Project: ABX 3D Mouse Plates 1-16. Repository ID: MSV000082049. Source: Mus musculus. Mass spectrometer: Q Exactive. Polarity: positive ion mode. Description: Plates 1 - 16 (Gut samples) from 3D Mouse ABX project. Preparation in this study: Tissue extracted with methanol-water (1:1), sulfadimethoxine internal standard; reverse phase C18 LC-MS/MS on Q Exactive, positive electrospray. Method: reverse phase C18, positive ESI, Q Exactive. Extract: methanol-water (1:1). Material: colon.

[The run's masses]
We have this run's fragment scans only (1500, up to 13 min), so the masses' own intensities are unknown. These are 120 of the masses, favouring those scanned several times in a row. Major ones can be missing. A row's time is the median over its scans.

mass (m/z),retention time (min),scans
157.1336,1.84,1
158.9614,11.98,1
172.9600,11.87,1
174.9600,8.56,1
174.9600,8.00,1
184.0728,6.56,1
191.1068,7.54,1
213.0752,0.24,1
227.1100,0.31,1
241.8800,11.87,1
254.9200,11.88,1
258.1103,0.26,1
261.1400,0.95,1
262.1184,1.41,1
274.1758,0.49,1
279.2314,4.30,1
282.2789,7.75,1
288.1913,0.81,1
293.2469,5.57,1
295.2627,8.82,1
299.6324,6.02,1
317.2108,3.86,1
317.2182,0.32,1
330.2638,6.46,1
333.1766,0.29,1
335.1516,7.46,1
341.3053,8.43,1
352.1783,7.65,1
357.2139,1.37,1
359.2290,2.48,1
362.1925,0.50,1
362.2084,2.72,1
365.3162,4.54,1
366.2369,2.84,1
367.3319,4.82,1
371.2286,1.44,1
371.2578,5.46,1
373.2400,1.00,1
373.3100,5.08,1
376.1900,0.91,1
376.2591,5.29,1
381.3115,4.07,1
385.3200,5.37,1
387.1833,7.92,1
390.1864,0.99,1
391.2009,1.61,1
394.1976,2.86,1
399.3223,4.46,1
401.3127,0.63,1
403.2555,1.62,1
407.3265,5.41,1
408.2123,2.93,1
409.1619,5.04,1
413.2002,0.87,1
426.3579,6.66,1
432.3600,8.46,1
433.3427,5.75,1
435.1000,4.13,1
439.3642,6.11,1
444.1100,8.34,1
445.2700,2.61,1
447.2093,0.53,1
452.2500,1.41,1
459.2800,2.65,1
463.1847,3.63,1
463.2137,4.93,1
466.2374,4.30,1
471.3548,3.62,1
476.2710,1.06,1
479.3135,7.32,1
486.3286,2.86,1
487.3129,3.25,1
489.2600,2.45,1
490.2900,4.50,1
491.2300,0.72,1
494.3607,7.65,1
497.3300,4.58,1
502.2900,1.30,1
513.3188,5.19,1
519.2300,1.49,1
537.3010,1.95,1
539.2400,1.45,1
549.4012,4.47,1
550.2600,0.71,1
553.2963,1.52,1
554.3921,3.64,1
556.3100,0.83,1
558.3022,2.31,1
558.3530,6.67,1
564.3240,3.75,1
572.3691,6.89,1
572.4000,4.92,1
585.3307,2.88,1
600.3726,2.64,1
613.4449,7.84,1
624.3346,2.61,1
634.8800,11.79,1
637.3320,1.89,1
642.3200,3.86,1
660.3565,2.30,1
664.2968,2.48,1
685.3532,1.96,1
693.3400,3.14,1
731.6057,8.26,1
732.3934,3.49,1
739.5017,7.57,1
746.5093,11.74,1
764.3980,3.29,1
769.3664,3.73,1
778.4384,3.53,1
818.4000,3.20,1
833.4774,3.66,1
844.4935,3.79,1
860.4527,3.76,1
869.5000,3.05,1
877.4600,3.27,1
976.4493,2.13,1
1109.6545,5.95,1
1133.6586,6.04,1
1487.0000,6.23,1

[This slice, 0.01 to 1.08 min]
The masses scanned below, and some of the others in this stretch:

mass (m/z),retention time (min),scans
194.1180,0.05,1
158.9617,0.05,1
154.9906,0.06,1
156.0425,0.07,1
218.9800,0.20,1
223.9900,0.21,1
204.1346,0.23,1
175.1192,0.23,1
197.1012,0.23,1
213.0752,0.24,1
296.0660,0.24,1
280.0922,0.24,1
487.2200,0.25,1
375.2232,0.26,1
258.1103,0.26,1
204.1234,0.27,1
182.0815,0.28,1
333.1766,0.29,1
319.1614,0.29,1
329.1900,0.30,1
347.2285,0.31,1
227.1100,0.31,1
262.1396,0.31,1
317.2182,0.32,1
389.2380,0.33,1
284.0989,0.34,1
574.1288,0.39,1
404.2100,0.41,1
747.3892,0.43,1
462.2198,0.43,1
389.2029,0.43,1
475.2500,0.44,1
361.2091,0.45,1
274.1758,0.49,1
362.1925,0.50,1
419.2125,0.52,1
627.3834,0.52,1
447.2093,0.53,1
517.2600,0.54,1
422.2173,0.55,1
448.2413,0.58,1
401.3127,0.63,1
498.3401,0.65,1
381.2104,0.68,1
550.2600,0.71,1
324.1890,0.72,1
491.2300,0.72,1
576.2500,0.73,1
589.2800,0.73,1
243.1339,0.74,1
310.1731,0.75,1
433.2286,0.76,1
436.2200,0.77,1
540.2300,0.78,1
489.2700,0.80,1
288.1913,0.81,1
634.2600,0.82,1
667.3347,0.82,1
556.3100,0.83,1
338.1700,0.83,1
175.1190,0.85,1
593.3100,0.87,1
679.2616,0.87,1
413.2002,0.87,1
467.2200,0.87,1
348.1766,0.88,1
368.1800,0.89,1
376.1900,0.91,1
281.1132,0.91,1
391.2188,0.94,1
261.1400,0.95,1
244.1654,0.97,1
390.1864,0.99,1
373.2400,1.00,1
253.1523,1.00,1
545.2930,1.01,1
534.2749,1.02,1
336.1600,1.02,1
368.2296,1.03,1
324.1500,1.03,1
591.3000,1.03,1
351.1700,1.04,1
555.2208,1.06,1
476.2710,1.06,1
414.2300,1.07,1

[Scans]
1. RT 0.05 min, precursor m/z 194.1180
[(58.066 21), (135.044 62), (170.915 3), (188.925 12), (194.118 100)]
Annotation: Tentatively (4-carboxyphenyl)methyl-trimethylazanium, C[N+](C)(C)Cc1ccc(C(=O)O)cc1 or a related isomer (C11H16NO2, [M]+).
Fragment ions: 58.066 = C3H8N+ | 135.044 = C8H7O2+ | 194.118 = precursor
Chance of each structure for C11H16NO2 [M]+: (4-carboxyphenyl)methyl-trimethylazanium, C[N+](C)(C)Cc1ccc(C(=O)O)cc1, p=0.39 | (3-carboxyphenyl)methyl-trimethylazanium, C[N+](C)(C)Cc1cccc(C(=O)O)c1, p=0.03 | not listed, p=0.58

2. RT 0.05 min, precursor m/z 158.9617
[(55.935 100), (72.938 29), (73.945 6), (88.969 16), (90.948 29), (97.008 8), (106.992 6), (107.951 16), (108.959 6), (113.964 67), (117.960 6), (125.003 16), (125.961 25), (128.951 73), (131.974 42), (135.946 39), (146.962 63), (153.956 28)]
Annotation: Reads as salt cluster ion.

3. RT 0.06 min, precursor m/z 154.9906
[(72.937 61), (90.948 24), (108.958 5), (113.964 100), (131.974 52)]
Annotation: Reads as inorganic or metal-containing ion.

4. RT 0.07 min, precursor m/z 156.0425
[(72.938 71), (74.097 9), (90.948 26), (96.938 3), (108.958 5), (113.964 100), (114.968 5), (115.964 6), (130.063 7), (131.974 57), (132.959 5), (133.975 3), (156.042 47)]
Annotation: Reads as inorganic or metal-containing ion. A better scan would help confirm this.

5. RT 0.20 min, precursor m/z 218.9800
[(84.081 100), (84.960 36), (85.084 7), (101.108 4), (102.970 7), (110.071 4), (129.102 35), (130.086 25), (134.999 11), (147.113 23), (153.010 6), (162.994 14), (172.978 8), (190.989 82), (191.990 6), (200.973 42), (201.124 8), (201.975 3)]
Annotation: Reads as inorganic or metal-containing ion. A better scan would help confirm this.

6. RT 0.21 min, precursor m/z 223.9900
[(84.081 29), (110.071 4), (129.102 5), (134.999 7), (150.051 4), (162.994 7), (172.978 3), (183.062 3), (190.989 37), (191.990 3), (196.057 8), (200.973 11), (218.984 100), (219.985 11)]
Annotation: Reads as metal adduct ion.

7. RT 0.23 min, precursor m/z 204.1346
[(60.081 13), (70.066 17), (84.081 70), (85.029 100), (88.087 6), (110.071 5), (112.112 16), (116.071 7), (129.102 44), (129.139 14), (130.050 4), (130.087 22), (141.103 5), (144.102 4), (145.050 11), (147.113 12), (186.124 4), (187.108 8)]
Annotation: Tentatively GK dipeptide, NCCCCC(NC(=O)CN)C(=O)O or a related isomer (C8H17N3O3, [M+H]+).
Fragment ions: 60.081 = C3H10N+ | 70.066 = C4H8N+ | 84.081 = C5H10N+ | 85.029 = C4H5O2+ | 88.087 = C3H10N3+ | 110.071 = C5H8N3+ | 112.112 = C7H14N+ | 116.071 = C5H10NO2+ | 129.139 = C7H17N2+ | 130.087 = C6H12NO2+ | 141.103 = C7H13N2O+ | 147.113 = C6H15N2O2+ | 186.124 = C8H16N3O2+ | 187.108 = C8H15N2O3+

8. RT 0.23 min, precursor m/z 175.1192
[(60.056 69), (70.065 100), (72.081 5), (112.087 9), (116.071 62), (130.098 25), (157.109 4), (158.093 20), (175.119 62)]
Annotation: [M+H]+ of Arginine (C6H14N4O2); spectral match. N=C(N)NCCCC(N)C(=O)O.
Fragment ions: 70.065 = C4H8N+ | 72.081 = C4H10N+ | 112.087 = C5H10N3+ | 116.071 = C5H10NO2+ from *CCCC(N)C(=O)O | 130.098 = C5H12N3O+ | 157.109 = C6H13N4O+ | 158.093 = C6H12N3O2+ | 175.119 = precursor

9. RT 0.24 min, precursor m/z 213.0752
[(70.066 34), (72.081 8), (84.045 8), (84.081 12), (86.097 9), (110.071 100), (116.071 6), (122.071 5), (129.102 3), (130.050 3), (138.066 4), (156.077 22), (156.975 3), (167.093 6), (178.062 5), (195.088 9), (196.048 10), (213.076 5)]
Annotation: Appears at about the same time as scan 8, and together they fit one molecule, C6H14N4O2, as [M+H]+ there and [M+K]+ here. Tentatively Arginine, NC(N)=NCCCC(N)C(=O)O or a related isomer (C6H14N4O2, [M+K]+). Likely class: Carboxylic acids and derivatives.
Fragment ions: 70.066 = C4H8N+ | 72.081 = C4H10N+ | 84.045 = C4H6NO+ | 84.081 = C5H10N+ | 86.097 = C5H12N+ | 110.071 = C5H8N3+ | 116.071 = C5H10NO2+ | 122.071 = C6H8N3+ | 156.077 = C6H10N3O2+ | 196.048 = C6H11KN3O2+ | 213.076 = precursor
Chance of each structure for C6H14N4O2 [M+K]+: Arginine, NC(N)=NCCCC(N)C(=O)O, p=0.34 | not listed, p=0.66

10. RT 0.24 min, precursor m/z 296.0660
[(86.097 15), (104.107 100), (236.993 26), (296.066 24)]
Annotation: Likely Glycero-3-phosphocholine, C[N+](C)(C)CCOP(=O)([O-])OCC(O)CO (C8H20NO6P, [M+K]+).
Fragment ions: 86.097 = C5H12N+ | 104.107 = C5H14NO+ choline | 236.993 = C5H11KO6P+ from *CCOP(=O)([O-])OCC(O)CO | 296.066 = precursor
Chance of each structure for C8H20NO6P [M+K]+: Glycero-3-phosphocholine, C[N+](C)(C)CCOP(=O)([O-])OCC(O)CO, p=0.87 | not listed, p=0.13

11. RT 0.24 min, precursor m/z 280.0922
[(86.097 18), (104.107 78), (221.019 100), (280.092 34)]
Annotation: Comes out with scan 10, and the two masses fit one molecule, C8H20NO6P, as [M+K]+ there and [M+Na]+ here. Glycero-3-phosphocholine, C[N+](C)(C)CCOP(=O)([O-])OCC(O)CO; C8H20NO6P, [M+Na]+. No standard was run.
Fragment ions: 86.097 = C5H12N+ | 104.107 = C5H14NO+ choline | 221.019 = C5H11NaO6P+ from *CCOP(=O)([O-])OCC(O)CO | 280.092 = precursor
Chance of each structure for C8H20NO6P [M+Na]+: Glycero-3-phosphocholine, C[N+](C)(C)CCOP(=O)([O-])OCC(O)CO, p=0.98 | not listed, p=0.02

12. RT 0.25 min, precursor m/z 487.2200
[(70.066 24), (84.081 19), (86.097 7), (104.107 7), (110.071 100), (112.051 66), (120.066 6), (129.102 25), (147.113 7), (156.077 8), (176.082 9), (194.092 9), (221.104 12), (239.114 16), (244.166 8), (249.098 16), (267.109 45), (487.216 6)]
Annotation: Best ion formula, uncertain: C24H31N4O7+. This spectrum alone may not be enough to confirm it.
Fragment ions: 70.066 = C4H8N+ | 84.081 = C5H10N+ | 86.097 = C5H12N+ | 104.107 = C5H14NO+ | 110.071 = C5H8N3+ | 112.051 = C4H6N3O+ | 120.066 = C4H10NO3+ | 147.113 = C6H15N2O2+ | 156.077 = C6H10N3O2+ | 176.082 = C9H10N3O+ | 194.092 = C9H12N3O2+ | 221.104 = C10H13N4O2+ | 239.114 = C10H15N4O3+ | 244.166 = C11H22N3O3+ | 267.109 = C11H15N4O4+ | 487.216 = precursor

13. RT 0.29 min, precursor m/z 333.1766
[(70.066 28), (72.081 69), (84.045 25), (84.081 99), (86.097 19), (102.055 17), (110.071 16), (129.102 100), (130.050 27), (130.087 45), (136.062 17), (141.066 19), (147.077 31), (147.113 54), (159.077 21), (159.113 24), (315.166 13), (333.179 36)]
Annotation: Best ion formula, uncertain: C13H25N4O6+.
Fragment ions: 70.066 = C4H8N+ | 72.081 = C4H10N+ | 84.045 = C4H6NO+ | 84.081 = C5H10N+ | 86.097 = C5H12N+ | 102.055 = C4H8NO2+ | 110.071 = C5H8N3+ | 130.050 = C5H8NO3+ | 130.087 = C6H12NO2+ | 141.066 = C6H9N2O2+ | 147.077 = C5H11N2O3+ | 147.113 = C6H15N2O2+ | 159.077 = C6H11N2O3+ | 159.113 = C7H15N2O2+ | 315.166 = C13H23N4O5+ | 333.179 = precursor

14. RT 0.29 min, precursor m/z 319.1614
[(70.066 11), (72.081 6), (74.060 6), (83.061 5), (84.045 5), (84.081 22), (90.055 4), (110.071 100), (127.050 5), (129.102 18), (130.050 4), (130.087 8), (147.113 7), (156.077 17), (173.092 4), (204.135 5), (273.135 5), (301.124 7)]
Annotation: Best ion formula, uncertain: C12H23N4O6+.
Fragment ions: 70.066 = C4H8N+ | 72.081 = C4H10N+ | 74.060 = C3H8NO+ | 83.061 = C4H7N2+ | 84.045 = C4H6NO+ | 84.081 = C5H10N+ | 110.071 = C5H8N3+ | 127.050 = C5H7N2O2+ | 130.087 = C6H12NO2+ | 147.113 = C6H15N2O2+ | 156.077 = C6H10N3O2+ | 204.135 = C8H18N3O3+
Chance of each structure for C12H22N4O6 [M+H]+: aspartylglycyllysine, NCCCCC(NC(=O)CNC(=O)C(N)CC(=O)O)C(=O)O, p=0.47 | not listed, p=0.53

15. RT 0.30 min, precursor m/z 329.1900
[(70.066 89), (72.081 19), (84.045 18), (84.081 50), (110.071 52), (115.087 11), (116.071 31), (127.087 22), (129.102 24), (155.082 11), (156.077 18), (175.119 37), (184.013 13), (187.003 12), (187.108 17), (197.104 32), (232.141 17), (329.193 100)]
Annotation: Small ions: 155.082 C7H11N2O2+, 127.087 C6H11N2O+, 116.071 C5H10NO2+, 115.087 C5H11N2O+, 110.071 C5H8N3+, 84.081 C5H10N+, 84.045 C4H6NO+, 72.081 C4H10N+, 70.066 C4H8N+. Possible markers: 110.071 (histidine immonium), 84.081 (lysine or pipecolate immonium), 84.045 (glutamate or glutamine fragment). No confident formula. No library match.

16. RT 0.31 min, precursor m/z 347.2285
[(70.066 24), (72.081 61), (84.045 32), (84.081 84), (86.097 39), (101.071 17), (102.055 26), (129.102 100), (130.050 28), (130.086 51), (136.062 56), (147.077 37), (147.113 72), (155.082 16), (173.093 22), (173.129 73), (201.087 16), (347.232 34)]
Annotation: Likely formula C15H30N4O5 ([M+H]+, ion C15H31N4O5+).
Fragment ions: 70.066 = C4H8N+ | 72.081 = C4H10N+ | 84.045 = C4H6NO+ | 84.081 = C5H10N+ | 86.097 = C5H12N+ | 101.071 = C4H9N2O+ | 102.055 = C4H8NO2+ | 130.050 = C5H8NO3+ | 130.086 = C6H12NO2+ | 147.077 = C5H11N2O3+ | 147.113 = C6H15N2O2+ | 155.082 = C7H11N2O2+ | 173.093 = C7H13N2O3+ | 173.129 = C8H17N2O2+ | 201.087 = C8H13N2O4+ | 347.232 = precursor
Chance of each structure for C15H30N4O5 [M+H]+: isoleucylseryllysine, CCC(C)C(N)C(=O)NC(CO)C(=O)NC(CCCCN)C(=O)O, p=0.13 | Leu-Ser-Lys, CC(C)CC(N)C(=O)NC(CO)C(=O)NC(CCCCN)C(=O)O, p=0.09 | serylisoleucyllysine, CCC(C)C(NC(=O)C(N)CO)C(=O)NC(CCCCN)C(=O)O, p=0.06 | serylleucyllysine, CC(C)CC(NC(=O)C(N)CO)C(=O)NC(CCCCN)C(=O)O, p=0.05 | not listed, p=0.67

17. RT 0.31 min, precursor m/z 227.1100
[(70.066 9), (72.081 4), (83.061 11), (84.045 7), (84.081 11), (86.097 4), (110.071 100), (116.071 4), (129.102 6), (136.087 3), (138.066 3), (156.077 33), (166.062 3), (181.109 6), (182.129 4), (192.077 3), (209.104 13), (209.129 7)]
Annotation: Small ions: 84.045 C4H6NO+, 83.061 C4H7N2+, 70.066 C4H8N+. No confident formula. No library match.

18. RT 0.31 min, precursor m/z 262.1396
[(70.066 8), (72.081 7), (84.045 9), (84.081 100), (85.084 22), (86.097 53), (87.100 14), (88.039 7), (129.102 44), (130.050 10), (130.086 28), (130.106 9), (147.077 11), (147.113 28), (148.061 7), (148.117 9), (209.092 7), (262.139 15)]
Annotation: Tentatively Alpha-Aspartyl-lysine, NCCCCC(NC(=O)C(N)CC(=O)O)C(=O)O or a related isomer (C10H19N3O5, [M+H]+). Likely class: Carboxylic acids and derivatives.
Fragment ions: 70.066 = C4H8N+ | 72.081 = C4H10N+ | 84.045 = C4H6NO+ | 84.081 = C5H10N+ | 86.097 = C5H12N+ | 88.039 = C3H6NO2+ | 130.050 = C5H8NO3+ | 130.086 = C6H12NO2+ | 147.077 = C5H11N2O3+ | 147.113 = C6H15N2O2+ | 148.061 = C5H10NO4+ | 209.092 = C10H13N2O3+ | 262.139 = precursor
Chance of each structure for C10H19N3O5 [M+H]+: Alpha-Aspartyl-lysine, NCCCCC(NC(=O)C(N)CC(=O)O)C(=O)O, p=0.37 | H-Lys-Asp-OH, NCCCCC(N)C(=O)NC(CC(=O)O)C(=O)O, p=0.05 | not listed, p=0.58

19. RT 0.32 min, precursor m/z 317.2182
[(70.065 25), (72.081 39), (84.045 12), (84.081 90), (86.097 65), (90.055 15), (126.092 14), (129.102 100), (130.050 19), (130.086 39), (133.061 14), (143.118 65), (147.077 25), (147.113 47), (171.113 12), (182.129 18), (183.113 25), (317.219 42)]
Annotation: Likely formula C14H28N4O4 ([M+H]+, ion C14H29N4O4+).
Fragment ions: 70.065 = C4H8N+ | 72.081 = C4H10N+ | 84.045 = C4H6NO+ | 84.081 = C5H10N+ | 86.097 = C5H12N+ | 90.055 = C3H8NO2+ | 126.092 = C7H12NO+ | 130.050 = C5H8NO3+ | 130.086 = C6H12NO2+ | 133.061 = C4H9N2O3+ | 143.118 = C7H15N2O+ | 147.077 = C5H11N2O3+ | 147.113 = C6H15N2O2+ | 171.113 = C8H15N2O2+ | 182.129 = C9H16N3O+ | 183.113 = C9H15N2O2+ | 317.219 = precursor
Chance of each structure for C14H28N4O4 [M+H]+: leucylglycyllysine, CC(C)CC(N)C(=O)NCC(=O)NC(CCCCN)C(=O)O, p=0.15 | isoleucylglycyllysine, CCC(C)C(N)C(=O)NCC(=O)NC(CCCCN)C(=O)O, p=0.06 | not listed, p=0.79

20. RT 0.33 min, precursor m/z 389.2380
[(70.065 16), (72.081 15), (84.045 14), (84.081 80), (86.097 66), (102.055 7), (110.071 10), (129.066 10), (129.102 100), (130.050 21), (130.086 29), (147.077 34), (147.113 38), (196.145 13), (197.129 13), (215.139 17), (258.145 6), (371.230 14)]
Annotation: Tentatively glutamylleucyllysine, CC(C)CC(NC(=O)C(N)CCC(=O)O)C(=O)NC(CCCCN)C(=O)O or a related isomer (C17H32N4O6, [M+H]+).
Fragment ions: 70.065 = C4H8N+ | 72.081 = C4H10N+ | 84.045 = C4H6NO+ | 84.081 = C5H10N+ | 86.097 = C5H12N+ | 102.055 = C4H8NO2+ | 110.071 = C5H8N3+ | 129.066 = C5H9N2O2+ | 130.050 = C5H8NO3+ | 130.086 = C6H12NO2+ | 147.077 = C5H11N2O3+ | 147.113 = C6H15N2O2+ | 196.145 = C10H18N3O+ | 197.129 = C10H17N2O2+ | 215.139 = C10H19N2O3+ | 258.145 = C11H20N3O4+ | 371.230 = C17H31N4O5+
Chance of each structure for C17H32N4O6 [M+H]+: glutamylleucyllysine, CC(C)CC(NC(=O)C(N)CCC(=O)O)C(=O)NC(CCCCN)C(=O)O, p=0.21 | leucylglutamyllysine, CC(C)CC(N)C(=O)NC(CCC(=O)O)C(=O)NC(CCCCN)C(=O)O, p=0.09 | glutamylisoleucyllysine, CCC(C)C(NC(=O)C(N)CCC(=O)O)C(=O)NC(CCCCN)C(=O)O, p=0.06 | IEK, CCC(C)C(N)C(=O)NC(CCC(=O)O)C(=O)NC(CCCCN)C(=O)O, p=0.04 | not listed, p=0.60

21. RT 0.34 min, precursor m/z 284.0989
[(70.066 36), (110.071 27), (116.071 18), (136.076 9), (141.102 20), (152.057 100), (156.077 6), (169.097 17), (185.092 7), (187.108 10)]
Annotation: [M+H]+ of C10H13N5O5; best candidate, uncertain: Guanosine, Nc1nc2c(ncn2C2OC(CO)C(O)C2O)c(=O)[nH]1.
Fragment ions: 70.066 = C4H8N+ | 110.071 = C5H8N3+ | 116.071 = C5H10NO2+ | 136.076 = C8H10NO+ | 141.102 = C7H13N2O+ | 152.057 = C5H6N5O+ | 156.077 = C6H10N3O2+ | 169.097 = C8H13N2O2+ | 185.092 = C8H13N2O3+
Chance of each structure for C10H13N5O5 [M+H]+: Guanosine, Nc1nc2c(ncn2C2OC(CO)C(O)C2O)c(=O)[nH]1, p=0.65 | not listed, p=0.35

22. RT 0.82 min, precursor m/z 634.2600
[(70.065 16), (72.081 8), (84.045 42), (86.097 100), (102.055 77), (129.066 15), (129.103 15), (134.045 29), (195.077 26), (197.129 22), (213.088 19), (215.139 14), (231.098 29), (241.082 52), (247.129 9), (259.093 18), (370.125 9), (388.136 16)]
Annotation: Small ions: 129.066 C5H9N2O2+, 102.055 C4H8NO2+, 86.097 C5H12N+, 84.045 C4H6NO+, 72.081 C4H10N+, 70.065 C4H8N+. Possible markers: 86.097 (leucine or isoleucine immonium), 84.045 (glutamate or glutamine fragment), 70.065 (proline immonium). No confident formula. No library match.

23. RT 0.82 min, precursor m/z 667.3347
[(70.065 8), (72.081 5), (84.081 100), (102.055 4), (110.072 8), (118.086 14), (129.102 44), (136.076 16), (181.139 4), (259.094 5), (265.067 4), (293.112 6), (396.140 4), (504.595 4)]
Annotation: Small ions: 136.076 C8H10NO+, 118.086 C5H12NO2+, 110.072 C5H8N3+, 84.081 C5H10N+, 72.081 C4H10N+, 70.065 C4H8N+. Possible markers: 136.076 (tyrosine immonium), 84.081 (lysine or pipecolate immonium). No confident formula. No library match.

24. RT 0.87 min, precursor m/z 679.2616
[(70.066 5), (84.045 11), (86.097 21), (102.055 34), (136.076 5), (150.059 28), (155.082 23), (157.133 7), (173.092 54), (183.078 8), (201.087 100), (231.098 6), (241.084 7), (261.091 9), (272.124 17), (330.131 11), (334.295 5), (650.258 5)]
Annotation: Small ions: 173.092 C7H13N2O3+, 155.082 C7H11N2O2+, 102.055 C4H8NO2+, 86.097 C5H12N+, 84.045 C4H6NO+. Possible markers: 86.097 (leucine or isoleucine immonium). No confident formula. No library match.

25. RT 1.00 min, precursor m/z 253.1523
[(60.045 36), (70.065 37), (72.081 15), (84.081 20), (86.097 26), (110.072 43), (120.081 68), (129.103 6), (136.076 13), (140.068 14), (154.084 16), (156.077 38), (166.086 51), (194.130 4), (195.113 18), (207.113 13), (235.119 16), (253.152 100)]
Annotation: Likely formula C11H22N2O3 ([M+Na]+, ion C11H22N2NaO3+).
Fragment ions: 60.045 = C2H6NO+ | 70.065 = C4H8N+ | 72.081 = C4H10N+ | 84.081 = C5H10N+ | 86.097 = C5H12N+ | 120.081 = C8H10N+ | 136.076 = C8H10NO+ | 140.068 = C5H11NNaO2+ | 154.084 = C6H13NNaO2+ | 166.086 = C9H12NO2+ | 253.152 = precursor

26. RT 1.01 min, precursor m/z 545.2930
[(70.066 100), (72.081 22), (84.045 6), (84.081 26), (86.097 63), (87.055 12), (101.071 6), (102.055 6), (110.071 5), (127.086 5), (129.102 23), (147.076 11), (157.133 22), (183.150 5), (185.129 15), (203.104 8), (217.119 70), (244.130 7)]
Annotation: Likely formula C23H40N6O9 ([M+H]+, ion C23H41N6O9+). A better scan would help confirm this.
Fragment ions: 70.066 = C4H8N+ | 72.081 = C4H10N+ | 84.045 = C4H6NO+ | 84.081 = C5H10N+ | 86.097 = C5H12N+ | 87.055 = C3H7N2O+ | 101.071 = C4H9N2O+ | 102.055 = C4H8NO2+ | 110.071 = C5H8N3+ | 127.086 = C6H11N2O+ | 147.076 = C5H11N2O3+ | 157.133 = C8H17N2O+ | 183.150 = C10H19N2O+ | 185.129 = C9H17N2O2+ | 203.104 = C9H11N6+ | 217.119 = C9H17N2O4+ | 244.130 = C10H18N3O4+

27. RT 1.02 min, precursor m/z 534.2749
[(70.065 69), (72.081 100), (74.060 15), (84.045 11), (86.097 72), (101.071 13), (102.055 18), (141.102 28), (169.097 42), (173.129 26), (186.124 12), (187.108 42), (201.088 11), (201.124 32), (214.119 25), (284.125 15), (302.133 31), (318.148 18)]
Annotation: Small ions: 169.097 C8H13N2O2+, 102.055 C4H8NO2+, 101.071 C4H9N2O+, 86.097 C5H12N+, 84.045 C4H6NO+, 74.060 C3H8NO+, 72.081 C4H10N+, 70.065 C4H8N+. Possible markers: 86.097 (leucine or isoleucine immonium), 70.065 (proline immonium). Formula candidates: C26H40N5O5S+, score 0.09. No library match.

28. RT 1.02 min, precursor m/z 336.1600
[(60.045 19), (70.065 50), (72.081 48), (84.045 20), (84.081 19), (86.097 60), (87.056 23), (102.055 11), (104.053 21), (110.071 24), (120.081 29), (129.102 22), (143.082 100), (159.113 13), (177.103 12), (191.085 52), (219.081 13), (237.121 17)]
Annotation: Best ion formula, uncertain: C13H26N3O5S+. This spectrum alone may not be enough to confirm it.
Fragment ions: 60.045 = C2H6NO+ | 70.065 = C4H8N+ | 72.081 = C4H10N+ | 84.045 = C4H6NO+ | 84.081 = C5H10N+ | 86.097 = C5H12N+ | 87.056 = C3H7N2O+ | 102.055 = C4H8NO2+ | 104.053 = C4H10NS+ | 110.071 = C5H8N3+ | 120.081 = C8H10N+ | 143.082 = C6H11N2O2+ | 159.113 = C7H15N2O2+ | 177.103 = C10H13N2O+ | 191.085 = C7H15N2O2S+ | 219.081 = C8H15N2O3S+
Chance of each structure for C13H25N3O5S [M+H]+: Ser-Met-Val, CSCCC(NC(=O)C(N)CO)C(=O)NC(C(=O)O)C(C)C, p=0.23 | not listed, p=0.77

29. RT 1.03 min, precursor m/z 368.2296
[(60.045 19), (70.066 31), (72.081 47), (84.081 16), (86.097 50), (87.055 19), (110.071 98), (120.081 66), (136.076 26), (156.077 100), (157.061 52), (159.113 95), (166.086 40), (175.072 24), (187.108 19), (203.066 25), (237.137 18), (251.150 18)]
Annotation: Likely formula C17H29N5O4 ([M+H]+, ion C17H30N5O4+).
Fragment ions: 60.045 = C2H6NO+ | 70.066 = C4H8N+ | 72.081 = C4H10N+ | 84.081 = C5H10N+ | 86.097 = C5H12N+ | 87.055 = C3H7N2O+ | 110.071 = C5H8N3+ | 120.081 = C8H10N+ | 136.076 = C8H10NO+ | 156.077 = C6H10N3O2+ | 157.061 = C6H9N2O3+ | 159.113 = C7H15N2O2+ | 166.086 = C9H12NO2+ | 175.072 = C6H11N2O4+ | 187.108 = C8H15N2O3+ | 237.137 = C13H19NO3+• | 251.150 = C12H19N4O2+
Chance of each structure for C17H29N5O4 [M+H]+: CCC(C)C(NC(=O)C(Cc1cnc[nH]1)NC(=O)C(N)C(C)C)C(=O)O, p=0.14 | CC(C)CC(NC(=O)C(Cc1cnc[nH]1)NC(=O)C(N)C(C)C)C(=O)O, p=0.07 | not listed, p=0.79

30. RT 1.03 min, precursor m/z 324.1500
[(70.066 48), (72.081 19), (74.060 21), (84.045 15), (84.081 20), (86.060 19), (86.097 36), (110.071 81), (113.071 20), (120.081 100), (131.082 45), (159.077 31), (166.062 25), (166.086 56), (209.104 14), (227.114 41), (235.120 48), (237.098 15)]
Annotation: Small ions: 159.077 C6H11N2O3+, 131.082 C5H11N2O2+, 120.081 C8H10N+, 113.071 C5H9N2O+, 110.071 C5H8N3+, 86.097 C5H12N+, 86.060 C4H8NO+, 84.081 C5H10N+, 84.045 C4H6NO+, 74.060 C3H8NO+, 72.081 C4H10N+, 70.066 C4H8N+. Possible markers: 120.081 (phenylalanine immonium), 110.071 (histidine immonium), 86.097 (leucine or isoleucine immonium). No confident formula. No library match.

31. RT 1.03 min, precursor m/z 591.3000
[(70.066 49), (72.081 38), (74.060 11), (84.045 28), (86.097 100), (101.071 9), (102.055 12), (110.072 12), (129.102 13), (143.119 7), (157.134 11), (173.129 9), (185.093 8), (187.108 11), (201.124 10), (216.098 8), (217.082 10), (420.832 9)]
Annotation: Small ions: 173.129 C8H17N2O2+, 157.134 C8H17N2O+, 110.072 C5H8N3+, 102.055 C4H8NO2+, 101.071 C4H9N2O+, 86.097 C5H12N+, 84.045 C4H6NO+, 74.060 C3H8NO+, 72.081 C4H10N+, 70.066 C4H8N+. Possible markers: 86.097 (leucine or isoleucine immonium), 84.045 (glutamate or glutamine fragment), 70.066 (proline immonium). No confident formula. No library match.

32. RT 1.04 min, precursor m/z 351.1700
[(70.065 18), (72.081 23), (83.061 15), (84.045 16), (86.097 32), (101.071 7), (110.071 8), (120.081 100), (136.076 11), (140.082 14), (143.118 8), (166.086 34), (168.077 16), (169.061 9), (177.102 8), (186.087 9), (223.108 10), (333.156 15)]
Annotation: Small ions: 169.061 C7H9N2O3+, 143.118 C7H15N2O+, 140.082 C6H10N3O+, 136.076 C8H10NO+, 120.081 C8H10N+, 110.071 C5H8N3+, 101.071 C4H9N2O+, 86.097 C5H12N+, 84.045 C4H6NO+, 83.061 C4H7N2+, 72.081 C4H10N+, 70.065 C4H8N+. Possible markers: 120.081 (phenylalanine immonium), 86.097 (leucine or isoleucine immonium), 84.045 (glutamate or glutamine fragment). Formula candidates: C13H27N4O5S+, score 0.27. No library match.

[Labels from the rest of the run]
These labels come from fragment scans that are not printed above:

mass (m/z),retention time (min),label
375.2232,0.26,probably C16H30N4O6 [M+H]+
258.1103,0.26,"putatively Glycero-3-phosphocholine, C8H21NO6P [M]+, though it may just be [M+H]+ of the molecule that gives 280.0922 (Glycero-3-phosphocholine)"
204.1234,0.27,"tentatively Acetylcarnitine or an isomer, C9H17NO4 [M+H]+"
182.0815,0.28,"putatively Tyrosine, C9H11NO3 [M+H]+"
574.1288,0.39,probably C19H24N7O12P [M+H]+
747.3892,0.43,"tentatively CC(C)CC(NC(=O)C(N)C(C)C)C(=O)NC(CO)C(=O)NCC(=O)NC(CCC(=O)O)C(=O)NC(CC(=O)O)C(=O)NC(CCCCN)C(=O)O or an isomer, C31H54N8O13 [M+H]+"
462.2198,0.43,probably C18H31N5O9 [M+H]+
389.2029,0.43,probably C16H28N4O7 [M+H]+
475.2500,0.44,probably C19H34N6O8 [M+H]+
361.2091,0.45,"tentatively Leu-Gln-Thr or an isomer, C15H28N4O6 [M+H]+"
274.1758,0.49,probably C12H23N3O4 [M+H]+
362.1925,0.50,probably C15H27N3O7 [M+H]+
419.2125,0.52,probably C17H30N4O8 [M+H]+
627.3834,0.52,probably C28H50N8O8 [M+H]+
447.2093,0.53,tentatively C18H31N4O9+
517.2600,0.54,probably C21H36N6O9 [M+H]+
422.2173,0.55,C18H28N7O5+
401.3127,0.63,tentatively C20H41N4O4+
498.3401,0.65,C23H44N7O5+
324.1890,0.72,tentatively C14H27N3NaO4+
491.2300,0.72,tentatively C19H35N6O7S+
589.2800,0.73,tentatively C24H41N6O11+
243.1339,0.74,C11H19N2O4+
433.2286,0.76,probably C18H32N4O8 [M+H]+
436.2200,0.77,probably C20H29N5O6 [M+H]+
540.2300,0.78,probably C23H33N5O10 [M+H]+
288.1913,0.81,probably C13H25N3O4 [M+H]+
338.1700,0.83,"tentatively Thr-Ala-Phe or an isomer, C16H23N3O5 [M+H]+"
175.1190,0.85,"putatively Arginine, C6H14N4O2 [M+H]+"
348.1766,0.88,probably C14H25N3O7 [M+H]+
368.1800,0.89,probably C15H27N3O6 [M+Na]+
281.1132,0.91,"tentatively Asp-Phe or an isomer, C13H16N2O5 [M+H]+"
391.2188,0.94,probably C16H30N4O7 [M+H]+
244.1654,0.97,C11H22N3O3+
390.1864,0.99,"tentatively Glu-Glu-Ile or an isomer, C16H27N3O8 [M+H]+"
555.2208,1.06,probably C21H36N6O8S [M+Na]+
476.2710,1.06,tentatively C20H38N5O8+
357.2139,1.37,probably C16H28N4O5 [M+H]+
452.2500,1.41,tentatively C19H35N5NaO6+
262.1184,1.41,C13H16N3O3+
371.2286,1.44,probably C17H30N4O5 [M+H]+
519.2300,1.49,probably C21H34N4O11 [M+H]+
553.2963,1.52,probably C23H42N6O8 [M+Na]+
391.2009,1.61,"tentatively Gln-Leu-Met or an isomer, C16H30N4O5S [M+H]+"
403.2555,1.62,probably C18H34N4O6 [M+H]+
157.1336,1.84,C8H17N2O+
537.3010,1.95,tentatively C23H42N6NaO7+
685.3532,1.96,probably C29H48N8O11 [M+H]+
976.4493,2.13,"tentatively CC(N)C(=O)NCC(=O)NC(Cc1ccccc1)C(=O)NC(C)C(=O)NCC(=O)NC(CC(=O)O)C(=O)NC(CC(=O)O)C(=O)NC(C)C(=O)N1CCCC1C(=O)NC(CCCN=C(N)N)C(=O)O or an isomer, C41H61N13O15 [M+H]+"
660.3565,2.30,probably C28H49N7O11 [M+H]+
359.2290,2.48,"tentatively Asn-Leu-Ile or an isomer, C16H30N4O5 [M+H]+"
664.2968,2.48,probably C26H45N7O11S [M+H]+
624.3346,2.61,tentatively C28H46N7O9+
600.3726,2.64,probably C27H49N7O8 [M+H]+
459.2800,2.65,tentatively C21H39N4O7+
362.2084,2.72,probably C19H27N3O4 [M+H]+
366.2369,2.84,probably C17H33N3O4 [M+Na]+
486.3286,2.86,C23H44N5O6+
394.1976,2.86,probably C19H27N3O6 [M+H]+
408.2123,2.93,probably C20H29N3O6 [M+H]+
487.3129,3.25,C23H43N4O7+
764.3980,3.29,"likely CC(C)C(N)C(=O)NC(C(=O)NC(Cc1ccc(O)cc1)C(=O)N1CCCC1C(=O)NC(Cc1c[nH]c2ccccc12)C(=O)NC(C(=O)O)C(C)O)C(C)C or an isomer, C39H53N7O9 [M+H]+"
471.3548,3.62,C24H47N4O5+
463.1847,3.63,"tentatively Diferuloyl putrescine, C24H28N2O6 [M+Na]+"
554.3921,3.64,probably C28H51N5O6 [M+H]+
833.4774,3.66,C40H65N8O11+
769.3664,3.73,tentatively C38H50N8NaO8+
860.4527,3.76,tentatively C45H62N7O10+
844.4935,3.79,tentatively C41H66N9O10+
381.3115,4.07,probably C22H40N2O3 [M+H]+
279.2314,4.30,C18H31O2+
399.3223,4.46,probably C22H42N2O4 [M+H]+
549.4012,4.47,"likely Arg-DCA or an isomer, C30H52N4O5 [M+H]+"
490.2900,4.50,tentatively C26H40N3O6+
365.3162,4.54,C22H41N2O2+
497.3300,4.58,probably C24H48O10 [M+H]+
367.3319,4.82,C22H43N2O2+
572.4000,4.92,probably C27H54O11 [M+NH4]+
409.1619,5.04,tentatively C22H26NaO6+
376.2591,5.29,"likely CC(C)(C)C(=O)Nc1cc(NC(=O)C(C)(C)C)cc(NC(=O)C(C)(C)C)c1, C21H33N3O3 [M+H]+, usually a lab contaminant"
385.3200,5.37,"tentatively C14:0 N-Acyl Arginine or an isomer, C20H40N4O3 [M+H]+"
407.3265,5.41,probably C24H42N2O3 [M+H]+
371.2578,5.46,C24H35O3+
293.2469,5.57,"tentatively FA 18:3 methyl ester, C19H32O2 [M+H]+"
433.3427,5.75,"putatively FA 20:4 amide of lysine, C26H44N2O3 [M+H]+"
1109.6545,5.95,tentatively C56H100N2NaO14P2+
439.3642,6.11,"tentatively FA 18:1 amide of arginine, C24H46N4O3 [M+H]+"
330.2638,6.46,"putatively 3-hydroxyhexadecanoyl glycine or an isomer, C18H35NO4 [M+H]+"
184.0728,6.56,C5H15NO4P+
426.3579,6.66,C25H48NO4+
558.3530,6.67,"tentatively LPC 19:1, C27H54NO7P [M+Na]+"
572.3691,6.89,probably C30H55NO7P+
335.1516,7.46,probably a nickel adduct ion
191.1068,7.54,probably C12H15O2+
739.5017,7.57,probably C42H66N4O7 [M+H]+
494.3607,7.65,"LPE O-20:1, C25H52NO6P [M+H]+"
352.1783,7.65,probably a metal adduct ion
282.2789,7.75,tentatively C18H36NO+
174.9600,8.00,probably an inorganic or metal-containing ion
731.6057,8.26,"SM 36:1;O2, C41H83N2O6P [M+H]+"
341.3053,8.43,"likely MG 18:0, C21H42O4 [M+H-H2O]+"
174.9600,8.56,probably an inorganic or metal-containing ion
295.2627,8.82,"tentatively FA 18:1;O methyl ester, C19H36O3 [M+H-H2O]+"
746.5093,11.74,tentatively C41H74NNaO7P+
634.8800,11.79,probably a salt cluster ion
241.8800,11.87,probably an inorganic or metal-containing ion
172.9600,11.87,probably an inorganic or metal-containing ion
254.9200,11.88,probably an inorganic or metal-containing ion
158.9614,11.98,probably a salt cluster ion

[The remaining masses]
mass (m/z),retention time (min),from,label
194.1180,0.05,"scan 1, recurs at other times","tentatively (4-carboxyphenyl)methyl-trimethylazanium or an isomer, C11H16NO2 [M]+, usually a lab contaminant (perhaps background, or a peak's tail)"
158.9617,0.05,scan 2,probably a salt cluster ion
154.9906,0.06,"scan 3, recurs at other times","probably an inorganic or metal-containing ion (perhaps background, or a peak's tail)"
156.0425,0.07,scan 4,probably an inorganic or metal-containing ion
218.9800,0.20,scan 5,probably an inorganic or metal-containing ion
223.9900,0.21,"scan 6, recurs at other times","probably a metal adduct ion (perhaps background, or a peak's tail)"
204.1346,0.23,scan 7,"tentatively GK dipeptide or an isomer, C8H17N3O3 [M+H]+"
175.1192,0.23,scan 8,"putatively Arginine, C6H14N4O2 [M+H]+"
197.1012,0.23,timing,probably [M+Na]+ of the molecule that gives 175.1192 (putatively Arginine)
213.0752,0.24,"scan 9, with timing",probably [M+K]+ of the molecule that gives 175.1192 (putatively Arginine)
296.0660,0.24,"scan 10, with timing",probably [M+K]+ of the molecule that gives 280.0922 (Glycero-3-phosphocholine)
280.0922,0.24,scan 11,"Glycero-3-phosphocholine, C8H20NO6P [M+Na]+"
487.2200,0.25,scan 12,tentatively C24H31N4O7+
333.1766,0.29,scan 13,tentatively C13H25N4O6+
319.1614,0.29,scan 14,tentatively C12H23N4O6+
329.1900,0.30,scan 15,no label
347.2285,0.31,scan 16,probably C15H30N4O5 [M+H]+
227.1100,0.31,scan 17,no label
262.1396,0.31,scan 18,"tentatively Alpha-Aspartyl-lysine or an isomer, C10H19N3O5 [M+H]+"
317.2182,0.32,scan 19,probably C14H28N4O4 [M+H]+
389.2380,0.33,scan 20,"tentatively glutamylleucyllysine or an isomer, C17H32N4O6 [M+H]+"
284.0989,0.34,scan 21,"tentatively Guanosine, C10H13N5O5 [M+H]+"
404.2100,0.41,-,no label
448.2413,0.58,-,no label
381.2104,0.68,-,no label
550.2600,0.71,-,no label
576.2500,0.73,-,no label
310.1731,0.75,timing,probably [M+Na]+ of the molecule that gives 288.1913 (C13H25N3O4)
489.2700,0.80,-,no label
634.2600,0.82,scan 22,no label
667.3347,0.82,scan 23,no label
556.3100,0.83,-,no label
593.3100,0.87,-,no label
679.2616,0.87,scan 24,no label
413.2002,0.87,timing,probably [M+Na]+ of the molecule that gives 391.2188 (C16H30N4O7)
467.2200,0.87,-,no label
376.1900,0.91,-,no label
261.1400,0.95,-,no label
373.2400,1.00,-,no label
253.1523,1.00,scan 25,probably C11H22N2O3 [M+Na]+
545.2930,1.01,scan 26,probably C23H40N6O9 [M+H]+
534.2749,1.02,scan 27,no label
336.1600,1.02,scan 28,tentatively C13H26N3O5S+
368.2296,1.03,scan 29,probably C17H29N5O4 [M+H]+
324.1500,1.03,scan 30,no label
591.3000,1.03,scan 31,no label
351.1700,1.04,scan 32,no label
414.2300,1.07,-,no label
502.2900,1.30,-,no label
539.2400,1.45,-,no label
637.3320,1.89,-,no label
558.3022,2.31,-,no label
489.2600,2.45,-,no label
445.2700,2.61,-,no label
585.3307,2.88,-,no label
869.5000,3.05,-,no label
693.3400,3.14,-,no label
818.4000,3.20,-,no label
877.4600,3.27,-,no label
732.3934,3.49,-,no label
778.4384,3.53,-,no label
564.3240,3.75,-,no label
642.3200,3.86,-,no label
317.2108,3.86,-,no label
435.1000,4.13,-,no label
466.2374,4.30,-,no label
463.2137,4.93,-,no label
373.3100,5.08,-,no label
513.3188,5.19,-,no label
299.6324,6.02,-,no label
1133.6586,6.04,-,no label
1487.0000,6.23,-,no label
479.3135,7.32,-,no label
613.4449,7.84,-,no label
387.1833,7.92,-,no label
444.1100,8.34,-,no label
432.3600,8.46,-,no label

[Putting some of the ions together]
- At 0.23 min, 3 masses probably come from one molecule, putatively Arginine (C6H14N4O2): 175.1192 [M+H]+, 197.1012 [M+Na]+ and 213.0752 [M+K]+.
- At 0.24 min, 2 masses probably come from one molecule, Glycero-3-phosphocholine (C8H20NO6P): 280.0922 [M+Na]+ and 296.0660 [M+K]+.
- At 0.81 min, 2 masses probably come from one molecule, C13H25N3O4: 288.1913 [M+H]+ and 310.1731 [M+Na]+.
- At 0.94 min, 2 masses probably come from one molecule, C16H30N4O7: 391.2188 [M+H]+ and 413.2002 [M+Na]+.